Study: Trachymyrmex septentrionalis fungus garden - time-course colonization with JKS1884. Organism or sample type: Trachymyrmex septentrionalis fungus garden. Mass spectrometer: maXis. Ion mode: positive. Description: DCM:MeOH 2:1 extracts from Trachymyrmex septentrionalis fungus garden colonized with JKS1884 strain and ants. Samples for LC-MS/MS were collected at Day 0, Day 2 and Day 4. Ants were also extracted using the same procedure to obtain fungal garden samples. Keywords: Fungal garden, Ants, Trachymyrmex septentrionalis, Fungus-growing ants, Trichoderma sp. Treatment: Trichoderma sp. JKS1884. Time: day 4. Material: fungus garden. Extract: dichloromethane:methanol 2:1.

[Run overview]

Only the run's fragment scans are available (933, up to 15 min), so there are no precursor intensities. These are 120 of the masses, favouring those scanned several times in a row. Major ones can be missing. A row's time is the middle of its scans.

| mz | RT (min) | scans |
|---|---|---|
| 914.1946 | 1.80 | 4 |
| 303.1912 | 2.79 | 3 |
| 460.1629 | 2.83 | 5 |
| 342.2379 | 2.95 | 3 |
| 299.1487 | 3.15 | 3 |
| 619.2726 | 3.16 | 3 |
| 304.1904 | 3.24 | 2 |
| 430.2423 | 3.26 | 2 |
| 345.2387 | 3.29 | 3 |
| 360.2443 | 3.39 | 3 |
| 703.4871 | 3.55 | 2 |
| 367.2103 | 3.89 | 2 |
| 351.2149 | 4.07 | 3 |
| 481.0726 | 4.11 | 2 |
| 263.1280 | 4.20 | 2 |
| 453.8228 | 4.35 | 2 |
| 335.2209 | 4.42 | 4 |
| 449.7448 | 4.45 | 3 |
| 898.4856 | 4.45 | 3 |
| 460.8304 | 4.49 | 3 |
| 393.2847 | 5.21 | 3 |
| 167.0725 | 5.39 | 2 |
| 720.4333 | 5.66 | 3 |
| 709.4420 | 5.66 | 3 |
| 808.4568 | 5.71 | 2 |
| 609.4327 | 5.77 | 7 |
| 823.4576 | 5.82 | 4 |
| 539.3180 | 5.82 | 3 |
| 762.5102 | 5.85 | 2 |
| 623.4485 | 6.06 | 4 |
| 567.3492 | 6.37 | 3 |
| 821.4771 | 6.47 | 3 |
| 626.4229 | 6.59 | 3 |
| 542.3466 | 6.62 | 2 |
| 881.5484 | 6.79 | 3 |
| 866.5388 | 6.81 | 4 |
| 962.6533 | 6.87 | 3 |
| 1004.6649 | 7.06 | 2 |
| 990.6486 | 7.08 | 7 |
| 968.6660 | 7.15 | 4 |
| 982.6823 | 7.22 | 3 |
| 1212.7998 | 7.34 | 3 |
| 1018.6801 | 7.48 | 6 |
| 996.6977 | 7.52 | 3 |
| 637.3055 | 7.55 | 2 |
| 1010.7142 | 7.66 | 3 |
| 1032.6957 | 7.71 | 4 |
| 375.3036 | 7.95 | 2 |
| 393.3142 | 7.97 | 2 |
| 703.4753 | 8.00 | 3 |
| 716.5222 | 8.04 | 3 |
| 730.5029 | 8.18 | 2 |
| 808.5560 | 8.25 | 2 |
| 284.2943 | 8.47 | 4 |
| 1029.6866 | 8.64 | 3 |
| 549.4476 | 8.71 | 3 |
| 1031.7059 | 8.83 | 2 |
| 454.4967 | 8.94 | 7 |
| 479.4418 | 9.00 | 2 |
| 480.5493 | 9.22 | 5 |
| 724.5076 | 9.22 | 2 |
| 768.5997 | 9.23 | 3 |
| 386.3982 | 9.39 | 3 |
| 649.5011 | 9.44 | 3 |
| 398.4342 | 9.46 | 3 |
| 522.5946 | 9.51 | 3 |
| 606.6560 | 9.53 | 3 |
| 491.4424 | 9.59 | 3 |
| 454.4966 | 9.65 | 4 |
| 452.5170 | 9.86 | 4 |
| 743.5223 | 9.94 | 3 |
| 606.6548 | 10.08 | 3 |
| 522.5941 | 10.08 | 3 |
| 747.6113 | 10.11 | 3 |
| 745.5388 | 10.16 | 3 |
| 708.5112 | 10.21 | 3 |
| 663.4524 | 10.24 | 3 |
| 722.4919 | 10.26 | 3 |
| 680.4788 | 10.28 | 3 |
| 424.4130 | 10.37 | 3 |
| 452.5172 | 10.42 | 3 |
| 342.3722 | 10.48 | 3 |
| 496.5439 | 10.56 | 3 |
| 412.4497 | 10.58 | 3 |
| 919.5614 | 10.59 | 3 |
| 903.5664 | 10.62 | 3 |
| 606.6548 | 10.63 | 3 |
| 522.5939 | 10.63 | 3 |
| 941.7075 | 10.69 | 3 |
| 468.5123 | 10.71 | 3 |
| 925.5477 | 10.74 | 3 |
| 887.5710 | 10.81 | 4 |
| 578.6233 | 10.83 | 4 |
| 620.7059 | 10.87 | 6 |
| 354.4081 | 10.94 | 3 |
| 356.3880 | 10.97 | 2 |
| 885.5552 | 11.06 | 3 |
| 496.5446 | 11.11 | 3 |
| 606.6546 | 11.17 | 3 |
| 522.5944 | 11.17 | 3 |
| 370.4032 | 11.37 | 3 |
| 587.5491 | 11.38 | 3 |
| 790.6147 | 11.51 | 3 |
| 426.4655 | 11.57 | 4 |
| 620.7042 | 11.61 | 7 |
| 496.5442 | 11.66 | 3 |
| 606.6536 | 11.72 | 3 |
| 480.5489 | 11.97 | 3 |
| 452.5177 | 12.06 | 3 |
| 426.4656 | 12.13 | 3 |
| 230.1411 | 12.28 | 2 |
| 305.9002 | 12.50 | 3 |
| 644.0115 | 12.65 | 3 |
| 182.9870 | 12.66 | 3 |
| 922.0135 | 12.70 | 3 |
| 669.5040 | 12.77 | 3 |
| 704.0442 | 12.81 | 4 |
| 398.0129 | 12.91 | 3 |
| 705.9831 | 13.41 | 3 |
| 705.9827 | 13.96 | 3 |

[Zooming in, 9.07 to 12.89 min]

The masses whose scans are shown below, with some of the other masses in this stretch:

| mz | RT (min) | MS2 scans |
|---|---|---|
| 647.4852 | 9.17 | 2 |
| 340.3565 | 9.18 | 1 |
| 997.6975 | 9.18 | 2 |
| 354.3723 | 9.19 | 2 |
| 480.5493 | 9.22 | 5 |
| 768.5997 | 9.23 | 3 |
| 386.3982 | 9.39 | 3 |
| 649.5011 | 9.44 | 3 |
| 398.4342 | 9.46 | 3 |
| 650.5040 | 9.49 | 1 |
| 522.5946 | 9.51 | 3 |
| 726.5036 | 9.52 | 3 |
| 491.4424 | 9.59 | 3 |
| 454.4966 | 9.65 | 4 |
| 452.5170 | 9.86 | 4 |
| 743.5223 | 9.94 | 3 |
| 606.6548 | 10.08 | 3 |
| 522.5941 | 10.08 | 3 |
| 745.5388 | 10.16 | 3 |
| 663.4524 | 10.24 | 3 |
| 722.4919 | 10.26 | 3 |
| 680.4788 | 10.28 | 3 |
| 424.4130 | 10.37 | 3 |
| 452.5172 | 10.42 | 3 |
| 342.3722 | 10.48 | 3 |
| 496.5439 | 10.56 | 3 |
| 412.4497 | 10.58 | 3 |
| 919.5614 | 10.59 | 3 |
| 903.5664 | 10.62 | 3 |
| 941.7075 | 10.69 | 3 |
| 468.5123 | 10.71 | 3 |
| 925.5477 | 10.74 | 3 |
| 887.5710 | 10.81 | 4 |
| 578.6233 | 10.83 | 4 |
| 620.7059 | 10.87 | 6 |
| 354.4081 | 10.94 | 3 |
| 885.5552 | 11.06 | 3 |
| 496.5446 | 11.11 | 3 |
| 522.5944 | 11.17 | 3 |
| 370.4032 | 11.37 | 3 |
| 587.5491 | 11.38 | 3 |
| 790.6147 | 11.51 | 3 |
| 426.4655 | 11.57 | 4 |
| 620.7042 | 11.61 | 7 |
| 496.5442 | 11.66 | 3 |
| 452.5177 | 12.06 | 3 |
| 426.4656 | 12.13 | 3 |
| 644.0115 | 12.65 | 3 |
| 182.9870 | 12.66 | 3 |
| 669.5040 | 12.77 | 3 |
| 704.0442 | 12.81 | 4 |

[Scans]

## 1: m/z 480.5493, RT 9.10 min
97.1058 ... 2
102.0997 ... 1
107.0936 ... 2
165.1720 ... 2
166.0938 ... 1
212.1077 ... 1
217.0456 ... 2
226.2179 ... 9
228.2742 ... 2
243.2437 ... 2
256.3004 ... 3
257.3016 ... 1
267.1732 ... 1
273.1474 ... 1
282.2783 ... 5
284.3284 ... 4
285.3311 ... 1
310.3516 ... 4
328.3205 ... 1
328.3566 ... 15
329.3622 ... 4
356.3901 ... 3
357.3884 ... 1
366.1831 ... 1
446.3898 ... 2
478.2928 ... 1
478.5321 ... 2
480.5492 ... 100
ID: Tentative composition C33H70N+.

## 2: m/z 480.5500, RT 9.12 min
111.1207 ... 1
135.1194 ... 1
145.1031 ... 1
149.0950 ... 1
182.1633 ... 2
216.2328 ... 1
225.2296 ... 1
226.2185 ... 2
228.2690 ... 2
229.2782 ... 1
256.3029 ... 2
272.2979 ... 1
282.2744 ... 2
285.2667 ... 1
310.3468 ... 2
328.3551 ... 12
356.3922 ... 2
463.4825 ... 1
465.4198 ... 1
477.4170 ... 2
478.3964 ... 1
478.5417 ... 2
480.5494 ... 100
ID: Tentative composition C33H70N+.

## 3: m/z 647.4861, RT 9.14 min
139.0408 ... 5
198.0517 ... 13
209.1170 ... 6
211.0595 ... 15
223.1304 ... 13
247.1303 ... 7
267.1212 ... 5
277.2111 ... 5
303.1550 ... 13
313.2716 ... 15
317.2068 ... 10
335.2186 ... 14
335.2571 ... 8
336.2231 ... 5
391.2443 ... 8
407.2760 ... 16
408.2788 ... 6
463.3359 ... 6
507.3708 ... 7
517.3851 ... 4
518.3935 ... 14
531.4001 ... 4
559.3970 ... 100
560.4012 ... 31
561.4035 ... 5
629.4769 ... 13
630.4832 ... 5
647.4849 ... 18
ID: Tentative composition C37H68NaO7+.
Peaks:
211.0595 C8H12NaO5+
223.1304 C11H20NaO3+
247.1303 C13H20NaO3+
267.1212 C12H20NaO5+
335.2571 C19H36NaO3+
559.3970 C32H56NaO6+ (loss of C5H12O)
629.4769 C37H66NaO6+ (loss of H2O)
647.4849 C37H68NaO7+ (precursor)

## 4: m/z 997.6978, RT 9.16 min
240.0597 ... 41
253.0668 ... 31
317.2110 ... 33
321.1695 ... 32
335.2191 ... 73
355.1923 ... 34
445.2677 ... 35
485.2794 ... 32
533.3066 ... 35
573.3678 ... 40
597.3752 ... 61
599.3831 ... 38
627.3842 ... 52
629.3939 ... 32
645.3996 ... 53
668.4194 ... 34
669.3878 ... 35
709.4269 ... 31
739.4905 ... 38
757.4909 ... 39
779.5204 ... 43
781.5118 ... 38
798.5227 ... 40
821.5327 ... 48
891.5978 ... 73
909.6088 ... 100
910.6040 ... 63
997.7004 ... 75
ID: Tentative composition C61H99NaO7P+. Another ion of the same compound would help confirm this.
Peaks:
335.2191 C18H32NaO4+
485.2794 C27H43NaO4P+
573.3678 C32H55NaO5P+
599.3831 C34H57NaO5P+
629.3939 C35H59NaO6P+
779.5204 C49H73NaO4P+
997.7004 C61H99NaO7P+ (precursor)

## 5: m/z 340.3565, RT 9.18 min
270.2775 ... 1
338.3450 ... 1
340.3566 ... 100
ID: Ion formula C22H46NO+; adduct and structure open. This scan alone may not settle the call.

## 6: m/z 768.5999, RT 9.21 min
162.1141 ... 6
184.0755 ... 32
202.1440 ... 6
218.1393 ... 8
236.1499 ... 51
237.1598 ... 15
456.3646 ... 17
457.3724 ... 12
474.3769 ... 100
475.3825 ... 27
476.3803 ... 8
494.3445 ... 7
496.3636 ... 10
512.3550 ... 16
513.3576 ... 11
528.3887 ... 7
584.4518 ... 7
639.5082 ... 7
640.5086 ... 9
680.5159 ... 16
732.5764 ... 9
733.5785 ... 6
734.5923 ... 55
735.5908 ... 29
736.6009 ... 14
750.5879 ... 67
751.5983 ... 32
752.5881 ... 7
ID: By mass alone: 162.1141 C7H16NO3+. Formula: undetermined. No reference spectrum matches.

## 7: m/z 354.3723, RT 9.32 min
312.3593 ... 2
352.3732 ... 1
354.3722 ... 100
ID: Ion formula C23H48NO+; adduct and structure open. This scan alone may not settle the call.

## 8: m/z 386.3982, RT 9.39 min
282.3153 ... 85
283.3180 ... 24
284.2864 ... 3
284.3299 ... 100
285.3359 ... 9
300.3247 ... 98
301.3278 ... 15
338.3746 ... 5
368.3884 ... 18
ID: Tentative composition C24H52NO2+. Another ion of the same compound would help confirm this.

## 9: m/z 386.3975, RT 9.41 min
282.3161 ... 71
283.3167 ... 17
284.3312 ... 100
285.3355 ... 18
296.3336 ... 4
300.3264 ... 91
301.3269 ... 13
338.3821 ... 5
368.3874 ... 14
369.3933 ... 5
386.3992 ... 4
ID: Ion C24H52NO2+, likely [M+H]+ of C24H51NO2; structure open.
Peaks:
282.3161 C19H40N+
284.3312 C19H42N+
300.3264 C19H42NO+ (loss of C5H10O)
338.3821 C23H48N+ (loss of CH4O2)
386.3992 C24H52NO2+ (precursor)

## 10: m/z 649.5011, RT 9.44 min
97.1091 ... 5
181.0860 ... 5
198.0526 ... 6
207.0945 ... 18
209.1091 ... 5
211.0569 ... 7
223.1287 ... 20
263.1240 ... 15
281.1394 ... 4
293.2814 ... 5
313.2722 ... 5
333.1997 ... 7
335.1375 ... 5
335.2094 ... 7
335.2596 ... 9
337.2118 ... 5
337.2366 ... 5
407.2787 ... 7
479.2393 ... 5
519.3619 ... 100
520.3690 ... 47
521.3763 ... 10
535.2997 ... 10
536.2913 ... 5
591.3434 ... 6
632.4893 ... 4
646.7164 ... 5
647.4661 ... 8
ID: Tentative composition C37H70NaO7+. This scan alone may not settle the call.

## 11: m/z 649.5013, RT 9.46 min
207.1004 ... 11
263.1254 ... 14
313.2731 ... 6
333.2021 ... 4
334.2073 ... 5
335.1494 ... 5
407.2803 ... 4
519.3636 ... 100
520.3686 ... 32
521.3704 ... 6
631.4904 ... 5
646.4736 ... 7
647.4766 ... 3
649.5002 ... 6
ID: Tentative composition C37H70NaO7+. This scan alone may not settle the call.

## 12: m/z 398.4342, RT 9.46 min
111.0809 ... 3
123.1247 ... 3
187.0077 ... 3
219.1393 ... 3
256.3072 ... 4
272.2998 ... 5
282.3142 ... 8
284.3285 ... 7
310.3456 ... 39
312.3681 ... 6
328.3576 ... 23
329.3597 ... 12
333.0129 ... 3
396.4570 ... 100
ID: Tentative composition C26H56NO+. This scan alone may not settle the call. Some main peaks are unassigned, so the spectrum may be mixed.

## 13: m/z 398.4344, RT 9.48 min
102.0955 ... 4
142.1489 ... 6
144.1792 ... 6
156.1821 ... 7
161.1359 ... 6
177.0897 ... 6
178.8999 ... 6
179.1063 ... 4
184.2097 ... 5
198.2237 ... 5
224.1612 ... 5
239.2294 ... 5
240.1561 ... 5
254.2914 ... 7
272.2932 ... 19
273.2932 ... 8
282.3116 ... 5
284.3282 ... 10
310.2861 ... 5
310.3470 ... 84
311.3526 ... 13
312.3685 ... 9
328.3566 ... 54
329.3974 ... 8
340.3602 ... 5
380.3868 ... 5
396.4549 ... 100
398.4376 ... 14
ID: Tentative composition C26H56NO+. This scan alone may not settle the call.

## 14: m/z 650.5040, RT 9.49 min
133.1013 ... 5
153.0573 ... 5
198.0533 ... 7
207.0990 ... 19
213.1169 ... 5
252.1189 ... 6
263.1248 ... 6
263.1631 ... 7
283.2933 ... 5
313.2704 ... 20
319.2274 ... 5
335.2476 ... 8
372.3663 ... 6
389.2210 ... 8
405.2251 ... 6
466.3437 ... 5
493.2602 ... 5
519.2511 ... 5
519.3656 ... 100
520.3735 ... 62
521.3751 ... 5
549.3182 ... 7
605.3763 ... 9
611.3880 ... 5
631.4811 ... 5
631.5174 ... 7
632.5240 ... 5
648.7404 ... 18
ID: Tentative composition C37H70NaO7+. What was isolated is the M+1 isotope of that ion.

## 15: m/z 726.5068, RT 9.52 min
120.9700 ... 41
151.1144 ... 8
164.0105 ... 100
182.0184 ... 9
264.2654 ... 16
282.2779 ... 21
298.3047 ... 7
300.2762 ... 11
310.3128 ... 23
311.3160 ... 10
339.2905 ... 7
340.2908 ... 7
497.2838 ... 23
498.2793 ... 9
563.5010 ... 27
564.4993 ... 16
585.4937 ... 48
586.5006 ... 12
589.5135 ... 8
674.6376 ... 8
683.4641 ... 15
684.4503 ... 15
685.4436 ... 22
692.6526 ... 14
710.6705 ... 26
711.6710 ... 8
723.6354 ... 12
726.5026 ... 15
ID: Tentative composition C40H73NO8P+.
Peaks:
120.9700 C2H2O4P+
164.0105 C4H7NO4P+
310.3128 C20H40NO+
339.2905 C21H39O3+
564.4993 C35H66NO4+
585.4937 C38H65O4+
586.5006 C34H69NO4P+
683.4641 C38H68O8P+ (loss of C2H5N)
726.5026 C40H73NO8P+ (precursor)

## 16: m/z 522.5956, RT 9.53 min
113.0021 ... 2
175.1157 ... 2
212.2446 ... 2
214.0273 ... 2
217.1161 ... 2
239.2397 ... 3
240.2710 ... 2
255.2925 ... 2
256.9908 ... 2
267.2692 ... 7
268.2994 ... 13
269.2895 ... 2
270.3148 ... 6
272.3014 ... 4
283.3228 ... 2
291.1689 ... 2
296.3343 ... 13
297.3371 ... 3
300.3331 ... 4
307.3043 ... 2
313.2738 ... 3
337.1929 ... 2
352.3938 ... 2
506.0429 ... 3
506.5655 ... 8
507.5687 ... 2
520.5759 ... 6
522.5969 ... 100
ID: Ion formula C36H76N+; adduct and structure open.

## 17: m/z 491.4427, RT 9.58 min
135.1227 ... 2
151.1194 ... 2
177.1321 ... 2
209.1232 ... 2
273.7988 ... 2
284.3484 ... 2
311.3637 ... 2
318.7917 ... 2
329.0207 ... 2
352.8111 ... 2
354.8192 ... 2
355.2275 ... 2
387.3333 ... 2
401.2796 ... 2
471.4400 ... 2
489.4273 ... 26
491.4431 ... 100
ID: Tentative composition C30H60NaO3+. This scan alone may not settle the call.

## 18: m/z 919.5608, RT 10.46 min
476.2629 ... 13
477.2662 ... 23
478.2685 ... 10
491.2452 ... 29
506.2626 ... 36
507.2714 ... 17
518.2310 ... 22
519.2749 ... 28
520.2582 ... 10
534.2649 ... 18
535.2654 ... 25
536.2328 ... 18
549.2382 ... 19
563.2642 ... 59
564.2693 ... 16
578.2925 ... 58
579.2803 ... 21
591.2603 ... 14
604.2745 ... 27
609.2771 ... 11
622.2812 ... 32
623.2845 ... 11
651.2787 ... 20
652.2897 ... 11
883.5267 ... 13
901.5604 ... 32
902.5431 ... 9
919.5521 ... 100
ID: Precursor loses NH3 to 902.5431, H2O to 901.5604. Formula: undetermined. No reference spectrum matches.

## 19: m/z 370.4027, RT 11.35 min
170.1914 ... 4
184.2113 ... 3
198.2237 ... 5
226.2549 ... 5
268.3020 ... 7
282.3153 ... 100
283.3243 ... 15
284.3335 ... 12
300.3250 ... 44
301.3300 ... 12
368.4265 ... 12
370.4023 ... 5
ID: Ion formula C24H52NO+; adduct and structure open. Class: Organonitrogen compounds.
Peaks:
170.1914 C11H24N+
198.2237 C13H28N+
226.2549 C15H32N+
268.3020 C18H38N+
282.3153 C19H40N+ (loss of C5H12O)
284.3335 C19H42N+ (loss of C5H10O)
370.4023 C24H52NO+ (precursor)

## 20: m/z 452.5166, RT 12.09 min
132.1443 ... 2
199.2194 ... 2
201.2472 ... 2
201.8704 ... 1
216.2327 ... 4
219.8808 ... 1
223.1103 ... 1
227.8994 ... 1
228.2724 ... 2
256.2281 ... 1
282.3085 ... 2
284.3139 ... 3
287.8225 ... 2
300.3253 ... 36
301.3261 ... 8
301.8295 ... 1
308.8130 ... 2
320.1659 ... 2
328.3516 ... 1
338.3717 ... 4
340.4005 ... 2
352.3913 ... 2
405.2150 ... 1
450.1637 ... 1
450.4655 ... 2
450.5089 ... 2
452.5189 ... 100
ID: Tentative composition C31H66N+. This scan alone may not settle the call.

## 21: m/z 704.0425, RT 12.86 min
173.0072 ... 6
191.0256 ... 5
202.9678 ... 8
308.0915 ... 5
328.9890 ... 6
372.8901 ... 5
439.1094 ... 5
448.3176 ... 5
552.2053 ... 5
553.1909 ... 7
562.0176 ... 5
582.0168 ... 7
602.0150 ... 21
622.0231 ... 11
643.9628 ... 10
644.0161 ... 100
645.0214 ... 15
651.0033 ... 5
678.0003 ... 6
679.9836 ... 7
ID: Best formula C19H21ClF3N3O20 as [M+H]+; not identified further.
Peaks:
173.0072 C4H4F3O4+
643.9628 C16H12ClF3N2O20+•
644.0161 C18H18ClF3NO19+ (loss of CH4N2O)
651.0033 C19H15ClF3N2O18+ (loss of 2 H2O + NH3)

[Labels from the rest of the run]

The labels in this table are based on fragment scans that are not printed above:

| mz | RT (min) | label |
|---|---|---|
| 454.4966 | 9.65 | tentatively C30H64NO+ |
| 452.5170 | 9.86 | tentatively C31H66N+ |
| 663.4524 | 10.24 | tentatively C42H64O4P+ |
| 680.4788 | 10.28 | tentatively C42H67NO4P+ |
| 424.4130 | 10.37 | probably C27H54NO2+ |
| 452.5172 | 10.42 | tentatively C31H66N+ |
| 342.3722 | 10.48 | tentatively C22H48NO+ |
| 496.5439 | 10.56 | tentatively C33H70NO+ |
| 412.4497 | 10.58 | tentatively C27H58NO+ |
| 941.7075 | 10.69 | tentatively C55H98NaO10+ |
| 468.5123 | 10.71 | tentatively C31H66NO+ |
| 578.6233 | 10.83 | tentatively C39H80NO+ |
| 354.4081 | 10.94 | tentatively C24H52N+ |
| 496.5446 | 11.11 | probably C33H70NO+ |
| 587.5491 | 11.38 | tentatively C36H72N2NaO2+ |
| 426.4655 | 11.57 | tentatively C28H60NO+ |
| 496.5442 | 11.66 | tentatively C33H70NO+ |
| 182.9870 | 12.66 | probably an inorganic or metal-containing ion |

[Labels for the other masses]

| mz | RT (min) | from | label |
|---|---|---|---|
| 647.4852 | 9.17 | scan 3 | tentatively C37H68NaO7+ |
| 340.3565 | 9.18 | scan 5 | probably C22H46NO+ |
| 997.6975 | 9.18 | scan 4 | tentatively C61H99NaO7P+ |
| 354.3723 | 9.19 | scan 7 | probably C23H48NO+ |
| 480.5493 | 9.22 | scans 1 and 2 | tentatively C33H70N+ |
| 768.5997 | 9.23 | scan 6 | not assigned |
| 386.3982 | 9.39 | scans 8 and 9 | probably C24H51NO2 [M+H]+ |
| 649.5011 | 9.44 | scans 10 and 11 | tentatively C37H70NaO7+ |
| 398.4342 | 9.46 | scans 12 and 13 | tentatively C26H56NO+ (the spectrum may be mixed) |
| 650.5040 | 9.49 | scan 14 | perhaps an isotope peak of C37H70NaO7+ |
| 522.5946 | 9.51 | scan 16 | probably C36H76N+ |
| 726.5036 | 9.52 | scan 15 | tentatively C40H73NO8P+ |
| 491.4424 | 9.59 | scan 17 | tentatively C30H60NaO3+ |
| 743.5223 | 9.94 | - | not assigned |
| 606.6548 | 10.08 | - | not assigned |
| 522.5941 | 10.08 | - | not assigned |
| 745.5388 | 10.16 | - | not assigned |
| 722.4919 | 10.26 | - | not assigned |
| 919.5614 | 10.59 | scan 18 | not assigned |
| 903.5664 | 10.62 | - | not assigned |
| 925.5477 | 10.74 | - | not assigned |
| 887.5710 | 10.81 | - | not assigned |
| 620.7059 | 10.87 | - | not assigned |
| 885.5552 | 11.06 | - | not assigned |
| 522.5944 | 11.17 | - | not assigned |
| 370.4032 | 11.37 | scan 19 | C24H52NO+ |
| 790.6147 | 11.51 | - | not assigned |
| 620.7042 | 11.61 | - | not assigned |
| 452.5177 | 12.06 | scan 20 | tentatively C31H66N+ |
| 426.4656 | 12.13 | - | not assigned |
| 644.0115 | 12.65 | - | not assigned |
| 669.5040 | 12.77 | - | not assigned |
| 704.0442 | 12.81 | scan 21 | probably C19H21ClF3N3O20 [M+H]+ |